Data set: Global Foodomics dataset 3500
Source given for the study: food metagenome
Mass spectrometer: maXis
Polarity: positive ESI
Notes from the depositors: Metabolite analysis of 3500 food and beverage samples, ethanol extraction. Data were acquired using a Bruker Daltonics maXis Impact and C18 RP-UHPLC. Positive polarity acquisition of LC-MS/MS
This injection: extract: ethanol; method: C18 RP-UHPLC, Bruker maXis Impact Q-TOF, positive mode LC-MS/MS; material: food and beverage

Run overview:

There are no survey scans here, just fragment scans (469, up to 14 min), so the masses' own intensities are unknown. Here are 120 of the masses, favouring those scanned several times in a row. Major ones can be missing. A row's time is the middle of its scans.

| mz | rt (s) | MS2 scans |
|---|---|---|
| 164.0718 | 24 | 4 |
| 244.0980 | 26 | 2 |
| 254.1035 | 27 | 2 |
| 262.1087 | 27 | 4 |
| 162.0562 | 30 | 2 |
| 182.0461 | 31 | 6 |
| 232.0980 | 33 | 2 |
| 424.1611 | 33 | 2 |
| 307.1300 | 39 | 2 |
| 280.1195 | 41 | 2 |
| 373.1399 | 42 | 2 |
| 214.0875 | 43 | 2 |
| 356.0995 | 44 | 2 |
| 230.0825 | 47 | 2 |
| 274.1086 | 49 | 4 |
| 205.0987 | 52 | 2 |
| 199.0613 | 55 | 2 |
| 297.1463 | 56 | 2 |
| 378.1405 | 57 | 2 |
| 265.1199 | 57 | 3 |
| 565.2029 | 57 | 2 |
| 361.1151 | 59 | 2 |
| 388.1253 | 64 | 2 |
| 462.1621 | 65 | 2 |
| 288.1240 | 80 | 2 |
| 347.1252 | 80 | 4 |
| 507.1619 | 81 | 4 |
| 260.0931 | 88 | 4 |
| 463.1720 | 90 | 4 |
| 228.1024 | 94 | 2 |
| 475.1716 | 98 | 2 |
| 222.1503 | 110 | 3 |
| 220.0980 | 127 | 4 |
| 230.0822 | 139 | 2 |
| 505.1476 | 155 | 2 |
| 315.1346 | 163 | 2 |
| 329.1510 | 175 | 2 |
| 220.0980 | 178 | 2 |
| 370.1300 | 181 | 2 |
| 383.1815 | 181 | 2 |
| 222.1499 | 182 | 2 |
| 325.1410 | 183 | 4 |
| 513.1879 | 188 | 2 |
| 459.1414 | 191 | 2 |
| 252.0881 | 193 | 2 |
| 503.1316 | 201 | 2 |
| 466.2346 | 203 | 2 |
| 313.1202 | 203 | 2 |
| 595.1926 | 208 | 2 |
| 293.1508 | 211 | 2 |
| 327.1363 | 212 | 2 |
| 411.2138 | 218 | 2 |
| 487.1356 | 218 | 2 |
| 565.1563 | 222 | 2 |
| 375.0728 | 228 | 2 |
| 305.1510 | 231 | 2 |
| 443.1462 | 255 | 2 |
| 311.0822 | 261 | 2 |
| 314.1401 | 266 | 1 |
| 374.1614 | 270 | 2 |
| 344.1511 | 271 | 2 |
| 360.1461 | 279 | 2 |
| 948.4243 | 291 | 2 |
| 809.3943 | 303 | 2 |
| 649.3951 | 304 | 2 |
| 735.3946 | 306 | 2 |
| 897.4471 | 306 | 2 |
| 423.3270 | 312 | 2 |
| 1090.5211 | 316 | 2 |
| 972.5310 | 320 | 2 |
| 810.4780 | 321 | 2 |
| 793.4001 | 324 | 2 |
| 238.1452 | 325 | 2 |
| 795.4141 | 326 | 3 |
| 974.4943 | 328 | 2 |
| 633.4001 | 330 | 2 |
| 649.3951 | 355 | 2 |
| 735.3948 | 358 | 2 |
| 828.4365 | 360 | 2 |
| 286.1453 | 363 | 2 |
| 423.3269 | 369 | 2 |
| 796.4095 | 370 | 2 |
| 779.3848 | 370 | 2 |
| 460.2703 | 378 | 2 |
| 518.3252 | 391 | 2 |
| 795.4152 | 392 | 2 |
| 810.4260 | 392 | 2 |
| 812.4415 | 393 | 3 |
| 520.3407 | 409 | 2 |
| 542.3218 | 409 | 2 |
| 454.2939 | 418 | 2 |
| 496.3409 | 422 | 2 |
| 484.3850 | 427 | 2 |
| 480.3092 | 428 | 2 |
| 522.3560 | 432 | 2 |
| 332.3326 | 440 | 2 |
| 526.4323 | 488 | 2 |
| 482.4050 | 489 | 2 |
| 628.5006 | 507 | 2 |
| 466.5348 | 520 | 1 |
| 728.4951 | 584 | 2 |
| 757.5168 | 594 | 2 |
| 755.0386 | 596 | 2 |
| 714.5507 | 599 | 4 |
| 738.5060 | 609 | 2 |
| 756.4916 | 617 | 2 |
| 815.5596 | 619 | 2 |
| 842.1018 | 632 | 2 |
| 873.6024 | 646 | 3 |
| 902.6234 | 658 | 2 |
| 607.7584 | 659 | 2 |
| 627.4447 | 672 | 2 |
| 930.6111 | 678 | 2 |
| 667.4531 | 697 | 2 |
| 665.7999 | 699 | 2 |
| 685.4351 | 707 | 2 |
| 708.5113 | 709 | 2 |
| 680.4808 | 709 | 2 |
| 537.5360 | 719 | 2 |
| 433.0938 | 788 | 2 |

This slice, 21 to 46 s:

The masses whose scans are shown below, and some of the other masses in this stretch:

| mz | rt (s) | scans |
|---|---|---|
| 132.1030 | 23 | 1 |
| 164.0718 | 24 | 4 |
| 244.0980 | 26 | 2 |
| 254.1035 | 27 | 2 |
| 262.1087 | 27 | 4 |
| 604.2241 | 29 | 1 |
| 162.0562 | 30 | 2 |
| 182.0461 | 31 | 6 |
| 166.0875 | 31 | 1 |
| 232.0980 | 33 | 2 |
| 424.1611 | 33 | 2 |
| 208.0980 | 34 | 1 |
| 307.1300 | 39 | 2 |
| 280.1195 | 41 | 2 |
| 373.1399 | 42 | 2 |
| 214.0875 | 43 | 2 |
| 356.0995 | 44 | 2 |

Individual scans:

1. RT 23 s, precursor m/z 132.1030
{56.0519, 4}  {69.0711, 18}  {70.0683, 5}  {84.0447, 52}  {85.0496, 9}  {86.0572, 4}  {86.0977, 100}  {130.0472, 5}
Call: Tentatively Leucine, CC(C)CC(N)C(=O)O or a related isomer (C6H13NO2, [M+H]+). Estimated probability 0.61.
Peak formulas, by exact mass: 86.0977 C5H12N+; 84.0447 C4H6NO+; 69.0711 C5H9+

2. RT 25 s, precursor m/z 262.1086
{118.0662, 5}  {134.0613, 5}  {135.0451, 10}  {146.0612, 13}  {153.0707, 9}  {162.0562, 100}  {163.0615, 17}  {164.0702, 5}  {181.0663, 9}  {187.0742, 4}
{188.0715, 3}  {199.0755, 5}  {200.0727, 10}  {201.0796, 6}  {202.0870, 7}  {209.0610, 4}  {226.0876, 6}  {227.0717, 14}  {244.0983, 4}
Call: Ion formula C14H16NO4+; adduct and structure open. Estimated probability 1.00.
Peak formulas, by exact mass: 244.0983 C14H14NO3+; 227.0717 C14H11O3+; 226.0876 C14H12NO2+; 202.0870 C12H12NO2+; 200.0727 C12H10NO2+; 199.0755 C13H11O2+; 181.0663 C13H9O+; 164.0702 C9H10NO2+; 162.0562 C9H8NO2+; 153.0707 C12H9+; 146.0612 C9H8NO+; 135.0451 C8H7O2+; 134.0613 C8H8NO+; 118.0662 C8H8N+

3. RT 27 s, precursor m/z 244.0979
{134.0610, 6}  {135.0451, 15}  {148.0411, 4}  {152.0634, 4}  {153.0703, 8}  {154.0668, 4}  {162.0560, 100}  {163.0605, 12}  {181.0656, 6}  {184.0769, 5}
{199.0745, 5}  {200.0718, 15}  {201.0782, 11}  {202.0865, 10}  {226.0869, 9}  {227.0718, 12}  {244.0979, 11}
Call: Ion formula C14H14NO3+; adduct and structure open. Estimated probability 0.99.
Peak formulas, by exact mass: 244.0979 precursor; 227.0718 C14H11O3+; 226.0869 C14H12NO2+; 202.0865 C12H12NO2+; 200.0718 C12H10NO2+; 199.0745 C13H11O2+; 184.0769 C12H10NO+; 181.0656 C13H9O+; 162.0560 C9H8NO2+; 153.0703 C12H9+; 135.0451 C8H7O2+; 134.0610 C8H8NO+

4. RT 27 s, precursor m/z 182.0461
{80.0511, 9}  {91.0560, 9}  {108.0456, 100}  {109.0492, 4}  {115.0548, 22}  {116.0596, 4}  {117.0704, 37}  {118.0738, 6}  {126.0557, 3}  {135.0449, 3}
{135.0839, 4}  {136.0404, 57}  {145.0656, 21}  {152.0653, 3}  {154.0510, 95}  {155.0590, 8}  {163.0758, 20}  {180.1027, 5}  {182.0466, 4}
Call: C8H8NO4+; most likely C8H7NO4 as [M+H]+. No structure assigned. Estimated probability 0.89.
Peak formulas, by exact mass: 182.0466 precursor; 154.0510 C7H8NO3+; 136.0404 C7H6NO2+; 108.0456 C6H6NO+; 91.0560 C7H7+; 80.0511 C5H6N+

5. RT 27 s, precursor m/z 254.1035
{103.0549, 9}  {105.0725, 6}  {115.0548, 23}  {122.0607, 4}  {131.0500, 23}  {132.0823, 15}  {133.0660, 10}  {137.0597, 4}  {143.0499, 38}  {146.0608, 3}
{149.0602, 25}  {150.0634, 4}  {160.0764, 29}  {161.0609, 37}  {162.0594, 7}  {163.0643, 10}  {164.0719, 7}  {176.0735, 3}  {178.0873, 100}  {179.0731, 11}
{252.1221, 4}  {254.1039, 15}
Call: C12H16NO5+; most likely C12H15NO5 as [M+H]+. No structure assigned. Estimated probability 0.97. Class: Tetrahydroisoquinolines.
Peak formulas, by exact mass: 254.1039 precursor; 179.0731 C10H11O3+; 178.0873 C10H12NO2+; 164.0719 C9H10NO2+; 161.0609 C10H9O2+; 160.0764 C10H10NO+; 149.0602 C9H9O2+; 143.0499 C10H7O+; 137.0597 C8H9O2+; 133.0660 C9H9O+; 132.0823 C9H10N+; 131.0500 C9H7O+; 115.0548 C9H7+; 105.0725 C8H9+; 103.0549 C8H7+

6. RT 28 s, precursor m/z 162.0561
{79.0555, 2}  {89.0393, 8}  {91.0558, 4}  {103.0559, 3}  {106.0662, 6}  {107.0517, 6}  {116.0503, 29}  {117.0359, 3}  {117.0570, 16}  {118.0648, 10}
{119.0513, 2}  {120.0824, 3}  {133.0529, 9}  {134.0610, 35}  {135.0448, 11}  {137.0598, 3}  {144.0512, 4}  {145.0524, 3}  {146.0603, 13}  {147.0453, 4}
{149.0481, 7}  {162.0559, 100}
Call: Ion formula C9H8NO2+; adduct and structure open. Estimated probability 0.92.
Peak formulas, by exact mass: 162.0559 precursor; 135.0448 C8H7O2+; 134.0610 C8H8NO+; 119.0513 C8H7O+; 118.0648 C8H8N+; 117.0359 C8H5O+; 116.0503 C8H6N+; 107.0517 C7H7O+; 106.0662 C7H8N+; 103.0559 C8H7+; 91.0558 C7H7+; 89.0393 C7H5+; 79.0555 C6H7+

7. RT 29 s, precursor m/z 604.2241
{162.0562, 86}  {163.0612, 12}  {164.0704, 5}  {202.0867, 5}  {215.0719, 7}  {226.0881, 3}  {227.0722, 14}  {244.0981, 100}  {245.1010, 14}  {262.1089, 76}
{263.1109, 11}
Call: Tentative formulas, best first: C26H38NO15+, score 0.36. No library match.

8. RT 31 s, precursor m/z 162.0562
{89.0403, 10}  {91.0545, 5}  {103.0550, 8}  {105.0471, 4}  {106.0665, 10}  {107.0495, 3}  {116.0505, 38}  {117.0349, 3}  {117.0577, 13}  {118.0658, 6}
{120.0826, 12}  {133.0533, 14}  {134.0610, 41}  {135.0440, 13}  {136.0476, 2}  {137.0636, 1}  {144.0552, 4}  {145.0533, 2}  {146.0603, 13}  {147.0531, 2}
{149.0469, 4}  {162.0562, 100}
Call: Ion formula C9H8NO2+; adduct and structure open. Estimated probability 0.92.
Peak formulas, by exact mass: 162.0562 precursor; 135.0440 C8H7O2+; 134.0610 C8H8NO+; 118.0658 C8H8N+; 117.0349 C8H5O+; 116.0505 C8H6N+; 107.0495 C7H7O+; 106.0665 C7H8N+; 103.0550 C8H7+; 91.0545 C7H7+; 89.0403 C7H5+

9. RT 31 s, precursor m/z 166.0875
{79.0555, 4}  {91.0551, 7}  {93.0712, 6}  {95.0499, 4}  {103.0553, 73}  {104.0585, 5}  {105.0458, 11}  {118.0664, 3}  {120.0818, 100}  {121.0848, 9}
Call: C9H11NO2, seen as [M+H]+. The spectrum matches Phenylalanine, NC(Cc1ccccc1)C(=O)O (MSI level 2).
Peak formulas, by exact mass: 120.0818 C8H10N+ phenylalanine immonium; 118.0664 C8H8N+; 103.0553 C8H7+; 95.0499 C6H7O+; 93.0712 C7H9+; 91.0551 C7H7+ benzyl/tropylium; 79.0555 C6H7+

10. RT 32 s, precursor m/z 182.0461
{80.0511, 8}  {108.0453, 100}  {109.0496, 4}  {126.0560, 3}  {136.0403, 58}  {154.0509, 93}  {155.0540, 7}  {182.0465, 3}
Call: C8H8NO4+; most likely C8H7NO4 as [M+H]+. No structure assigned. Estimated probability 0.94.
Peak formulas, by exact mass: 182.0465 precursor; 154.0509 C7H8NO3+; 136.0403 C7H6NO2+; 108.0453 C6H6NO+; 80.0511 C5H6N+

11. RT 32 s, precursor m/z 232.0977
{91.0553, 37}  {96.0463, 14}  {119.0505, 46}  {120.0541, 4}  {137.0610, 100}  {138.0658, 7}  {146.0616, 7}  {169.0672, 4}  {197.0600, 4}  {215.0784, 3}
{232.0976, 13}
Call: Ion formula C13H14NO3+; adduct and structure open. Estimated probability 0.99.
Peak formulas, by exact mass: 232.0976 precursor; 197.0600 C13H9O2+; 146.0616 C9H8NO+; 137.0610 C8H9O2+; 119.0505 C8H7O+; 96.0463 C5H6NO+; 91.0553 C7H7+

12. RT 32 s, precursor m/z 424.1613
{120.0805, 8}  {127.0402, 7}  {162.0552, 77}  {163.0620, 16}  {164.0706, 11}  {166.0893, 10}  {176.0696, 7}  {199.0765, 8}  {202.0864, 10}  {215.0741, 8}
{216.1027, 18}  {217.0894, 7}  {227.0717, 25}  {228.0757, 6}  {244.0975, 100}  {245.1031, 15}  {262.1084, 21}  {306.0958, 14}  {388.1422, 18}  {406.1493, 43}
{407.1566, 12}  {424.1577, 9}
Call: C20H26NO9+; most likely C20H25NO9 as [M+H]+. No structure assigned. Estimated probability 0.83.
Peak formulas, by exact mass: 406.1493 C20H24NO8+; 388.1422 C20H22NO7+; 262.1084 C14H16NO4+; 244.0975 C14H14NO3+; 227.0717 C14H11O3+; 217.0894 C13H13O3+; 216.1027 C13H14NO2+; 202.0864 C12H12NO2+; 199.0765 C13H11O2+; 166.0893 C9H12NO2+; 164.0706 C9H10NO2+; 163.0620 C6H11O5+; 162.0552 C9H8NO2+; 127.0402 C6H7O3+; 120.0805 C8H10N+

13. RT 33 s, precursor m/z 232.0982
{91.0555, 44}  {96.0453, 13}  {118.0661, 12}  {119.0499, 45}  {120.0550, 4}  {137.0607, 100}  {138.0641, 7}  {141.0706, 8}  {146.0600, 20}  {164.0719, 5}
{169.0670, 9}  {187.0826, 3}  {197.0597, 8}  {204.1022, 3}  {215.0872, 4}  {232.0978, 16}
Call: Ion formula C13H14NO3+; adduct and structure open. Estimated probability 0.99.
Peak formulas, by exact mass: 232.0978 precursor; 197.0597 C13H9O2+; 169.0670 C12H9O+; 164.0719 C9H10NO2+; 146.0600 C9H8NO+; 141.0706 C11H9+; 137.0607 C8H9O2+; 119.0499 C8H7O+; 118.0661 C8H8N+; 96.0453 C5H6NO+; 91.0555 C7H7+

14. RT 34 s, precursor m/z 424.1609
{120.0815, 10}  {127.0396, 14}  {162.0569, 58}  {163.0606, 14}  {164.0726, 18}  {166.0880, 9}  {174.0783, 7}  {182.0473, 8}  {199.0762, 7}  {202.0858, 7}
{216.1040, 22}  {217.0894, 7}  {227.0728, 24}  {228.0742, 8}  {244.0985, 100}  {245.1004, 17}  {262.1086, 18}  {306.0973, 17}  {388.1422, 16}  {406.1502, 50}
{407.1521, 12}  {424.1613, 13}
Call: C20H26NO9+; most likely C20H25NO9 as [M+H]+. No structure assigned. Estimated probability 0.83.
Peak formulas, by exact mass: 424.1613 precursor; 406.1502 C20H24NO8+; 388.1422 C20H22NO7+; 262.1086 C14H16NO4+; 244.0985 C14H14NO3+; 227.0728 C14H11O3+; 217.0894 C13H13O3+; 216.1040 C13H14NO2+; 199.0762 C13H11O2+; 182.0473 C8H8NO4+; 174.0783 C7H12NO4+; 166.0880 C9H12NO2+; 164.0726 C9H10NO2+; 162.0569 C9H8NO2+; 127.0396 C6H7O3+; 120.0815 C8H10N+

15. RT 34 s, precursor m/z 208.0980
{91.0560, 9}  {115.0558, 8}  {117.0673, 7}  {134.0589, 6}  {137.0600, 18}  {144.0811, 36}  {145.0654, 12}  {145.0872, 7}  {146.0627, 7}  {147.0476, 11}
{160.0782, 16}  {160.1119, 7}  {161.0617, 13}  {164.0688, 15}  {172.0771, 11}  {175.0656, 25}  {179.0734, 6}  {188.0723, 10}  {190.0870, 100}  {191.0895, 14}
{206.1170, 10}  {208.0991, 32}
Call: C11H14NO3+; most likely C11H13NO3 as [M+H]+. No structure assigned. Estimated probability 0.70.
Possible structures for C11H13NO3 [M+H]+ (probability): CC(O)C1=NCCc2cc(O)c(O)cc21 (in silico) 16%; other 84%
Peak formulas, by exact mass: 208.0991 precursor; 190.0870 C11H12NO2+; 179.0734 C10H11O3+; 172.0771 C11H10NO+; 161.0617 C10H9O2+; 160.0782 C10H10NO+; 146.0627 C9H8NO+; 145.0654 C10H9O+; 144.0811 C10H10N+; 137.0600 C8H9O2+; 115.0558 C9H7+; 91.0560 C7H7+

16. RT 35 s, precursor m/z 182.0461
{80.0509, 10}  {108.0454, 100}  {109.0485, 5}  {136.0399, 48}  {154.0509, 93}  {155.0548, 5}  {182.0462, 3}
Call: C8H8NO4+; most likely C8H7NO4 as [M+H]+. No structure assigned. Estimated probability 0.94.
Peak formulas, by exact mass: 182.0462 precursor; 154.0509 C7H8NO3+; 136.0399 C7H6NO2+; 108.0454 C6H6NO+; 80.0509 C5H6N+

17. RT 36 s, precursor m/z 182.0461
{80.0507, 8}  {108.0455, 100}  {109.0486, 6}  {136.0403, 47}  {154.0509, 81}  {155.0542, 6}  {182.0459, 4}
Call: C8H8NO4+; most likely C8H7NO4 as [M+H]+. No structure assigned. Estimated probability 0.94.
Peak formulas, by exact mass: 182.0459 precursor; 154.0509 C7H8NO3+; 136.0403 C7H6NO2+; 108.0455 C6H6NO+; 80.0507 C5H6N+

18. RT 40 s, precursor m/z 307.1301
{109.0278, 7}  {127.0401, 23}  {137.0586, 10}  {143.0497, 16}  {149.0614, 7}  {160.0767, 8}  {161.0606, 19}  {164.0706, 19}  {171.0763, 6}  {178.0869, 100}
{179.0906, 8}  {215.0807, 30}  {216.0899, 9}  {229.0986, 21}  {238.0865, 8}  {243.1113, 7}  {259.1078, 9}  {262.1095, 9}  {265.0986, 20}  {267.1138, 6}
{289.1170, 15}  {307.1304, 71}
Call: Losses from the precursor: C5H7NO3 to 178.0869. Tentative formulas, best first: C15H19N2O5+, score 0.73. Top candidate: [M+H]+ of C15H18N2O5. Assuming C15H19N2O5+: fragment formulas: 262.1095 C14H16NO4+, 259.1078 C14H15N2O3+, 229.0986 C13H13N2O2+, 216.0899 C9H14NO5+, 178.0869 C10H12NO2+, 171.0763 C7H11N2O3+, 164.0706 C9H10NO2+, 161.0606 C10H9O2+, 160.0767 C10H10NO+, 149.0614 C9H9O2+, 143.0497 C10H7O+, 137.0586 C3H9N2O4+, 127.0401 C6H7O3+, 109.0278 C6H5O2+. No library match.

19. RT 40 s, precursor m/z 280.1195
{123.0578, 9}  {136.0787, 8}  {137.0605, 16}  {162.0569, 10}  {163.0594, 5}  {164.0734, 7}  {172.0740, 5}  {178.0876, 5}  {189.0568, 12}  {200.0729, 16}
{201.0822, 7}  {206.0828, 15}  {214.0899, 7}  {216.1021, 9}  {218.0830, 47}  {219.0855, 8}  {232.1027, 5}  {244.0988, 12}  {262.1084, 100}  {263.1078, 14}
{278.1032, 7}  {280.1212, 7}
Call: Ion formula C14H18NO5+; adduct and structure open. Estimated probability 0.92.
Peak formulas, by exact mass: 280.1212 precursor; 262.1084 C14H16NO4+; 244.0988 C14H14NO3+; 218.0830 C12H12NO3+; 216.1021 C13H14NO2+; 214.0899 C13H12NO2+; 206.0828 C11H12NO3+; 200.0729 C12H10NO2+; 189.0568 C11H9O3+; 178.0876 C10H12NO2+; 164.0734 C9H10NO2+; 162.0569 C9H8NO2+; 137.0605 C8H9O2+

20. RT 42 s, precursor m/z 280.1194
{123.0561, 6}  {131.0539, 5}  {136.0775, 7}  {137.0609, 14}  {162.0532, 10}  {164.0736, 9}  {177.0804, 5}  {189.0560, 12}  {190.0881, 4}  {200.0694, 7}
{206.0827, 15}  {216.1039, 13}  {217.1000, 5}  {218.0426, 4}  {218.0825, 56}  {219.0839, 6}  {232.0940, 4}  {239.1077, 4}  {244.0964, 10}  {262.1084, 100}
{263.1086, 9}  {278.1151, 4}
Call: Ion formula C14H18NO5+; adduct and structure open. Estimated probability 0.92.
Peak formulas, by exact mass: 262.1084 C14H16NO4+; 244.0964 C14H14NO3+; 218.0825 C12H12NO3+; 216.1039 C13H14NO2+; 206.0827 C11H12NO3+; 190.0881 C11H12NO2+; 189.0560 C11H9O3+; 164.0736 C9H10NO2+; 137.0609 C8H9O2+; 136.0775 C8H10NO+

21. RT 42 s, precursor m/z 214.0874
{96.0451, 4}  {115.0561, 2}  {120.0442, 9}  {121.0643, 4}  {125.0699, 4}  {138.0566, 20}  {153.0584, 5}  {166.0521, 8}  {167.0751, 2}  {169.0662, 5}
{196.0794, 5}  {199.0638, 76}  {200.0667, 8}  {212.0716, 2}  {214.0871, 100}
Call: Tentative composition C13H12NO2+. Estimated probability 0.73.
Peak formulas, by exact mass: 214.0871 precursor; 196.0794 C13H10NO+; 169.0662 C12H9O+; 138.0566 C7H8NO2+; 121.0643 C8H9O+; 120.0442 C7H6NO+; 96.0451 C5H6NO+

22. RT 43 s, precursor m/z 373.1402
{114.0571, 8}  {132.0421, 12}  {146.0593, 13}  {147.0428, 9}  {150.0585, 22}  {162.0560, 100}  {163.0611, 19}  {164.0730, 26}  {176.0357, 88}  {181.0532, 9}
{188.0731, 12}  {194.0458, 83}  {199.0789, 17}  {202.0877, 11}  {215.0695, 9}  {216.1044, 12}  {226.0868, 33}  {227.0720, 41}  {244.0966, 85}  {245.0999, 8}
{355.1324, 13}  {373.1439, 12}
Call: Losses from the precursor: H2O to 355.1324, C5H7NO3 to 244.0966. Tentative formulas, best first: C19H21N2O6+, score 0.66. Top candidate: [M+H]+ of C19H20N2O6. Assuming C19H21N2O6+: assigned product ions: 355.1324 C19H19N2O5+, 227.0720 C14H11O3+, 226.0868 C14H12NO2+, 216.1044 C13H14NO2+, 202.0877 C12H12NO2+, 199.0789 C13H11O2+, 194.0458 C9H8NO4+, 188.0731 C11H10NO2+, 176.0357 C9H6NO3+, 164.0730 C9H10NO2+, 162.0560 C9H8NO2+, 147.0428 C4H7N2O4+, 114.0571 C5H8NO2+. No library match.

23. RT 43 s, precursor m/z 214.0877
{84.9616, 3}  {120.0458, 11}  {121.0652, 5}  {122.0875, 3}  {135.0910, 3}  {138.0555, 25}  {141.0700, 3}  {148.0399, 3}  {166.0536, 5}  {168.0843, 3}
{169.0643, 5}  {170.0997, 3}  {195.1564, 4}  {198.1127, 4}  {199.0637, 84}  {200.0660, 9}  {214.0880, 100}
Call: Tentative composition C13H12NO2+. Estimated probability 0.73.
Peak formulas, by exact mass: 214.0880 precursor; 169.0643 C12H9O+; 138.0555 C7H8NO2+; 121.0652 C8H9O+; 120.0458 C7H6NO+

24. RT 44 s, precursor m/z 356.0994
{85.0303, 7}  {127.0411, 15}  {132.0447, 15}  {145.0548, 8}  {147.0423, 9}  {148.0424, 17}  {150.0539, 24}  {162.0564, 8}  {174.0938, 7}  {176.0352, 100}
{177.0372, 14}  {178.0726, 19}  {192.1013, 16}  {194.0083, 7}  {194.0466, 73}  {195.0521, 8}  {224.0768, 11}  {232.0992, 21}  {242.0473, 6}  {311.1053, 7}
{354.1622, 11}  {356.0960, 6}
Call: C15H18NO9+; most likely C15H17NO9 as [M+H]+. No structure assigned. Estimated probability 0.84.
Possible structures for C15H17NO9 [M+H]+ (probability): O=C(O)c1cc2cc(OC3OC(CO)C(O)C(O)C3O)c(O)cc2[nH]1 14%; other 86%
Peak formulas, by exact mass: 242.0473 C13H8NO4+; 232.0992 C13H14NO3+; 224.0768 C7H14NO7+; 194.0466 C9H8NO4+; 178.0726 C6H12NO5+; 176.0352 C9H6NO3+; 174.0938 C11H12NO+; 162.0564 C9H8NO2+; 132.0447 C8H6NO+; 127.0411 C6H7O3+; 85.0303 C4H5O2+

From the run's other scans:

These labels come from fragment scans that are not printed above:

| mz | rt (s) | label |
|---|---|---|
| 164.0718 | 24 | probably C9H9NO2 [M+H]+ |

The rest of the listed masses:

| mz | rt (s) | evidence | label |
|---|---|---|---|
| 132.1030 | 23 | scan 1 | tentatively Leucine or an isomer, C6H13NO2 [M+H]+ |
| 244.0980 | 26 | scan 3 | C14H14NO3+ |
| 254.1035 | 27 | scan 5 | probably C12H15NO5 [M+H]+ |
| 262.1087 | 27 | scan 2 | C14H16NO4+ |
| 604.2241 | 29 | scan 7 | not assigned |
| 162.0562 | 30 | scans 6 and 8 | C9H8NO2+ |
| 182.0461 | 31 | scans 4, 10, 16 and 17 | probably C8H7NO4 [M+H]+ |
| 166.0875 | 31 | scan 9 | putatively Phenylalanine, C9H11NO2 [M+H]+ |
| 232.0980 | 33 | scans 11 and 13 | C13H14NO3+ |
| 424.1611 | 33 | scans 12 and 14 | probably C20H25NO9 [M+H]+ |
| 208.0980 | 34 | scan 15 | probably C11H13NO3 [M+H]+ |
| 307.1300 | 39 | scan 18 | not assigned |
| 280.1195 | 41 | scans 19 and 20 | C14H18NO5+ |
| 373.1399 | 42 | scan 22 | not assigned |
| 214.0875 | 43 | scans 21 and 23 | tentatively C13H12NO2+ |
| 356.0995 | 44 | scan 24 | probably C15H17NO9 [M+H]+ |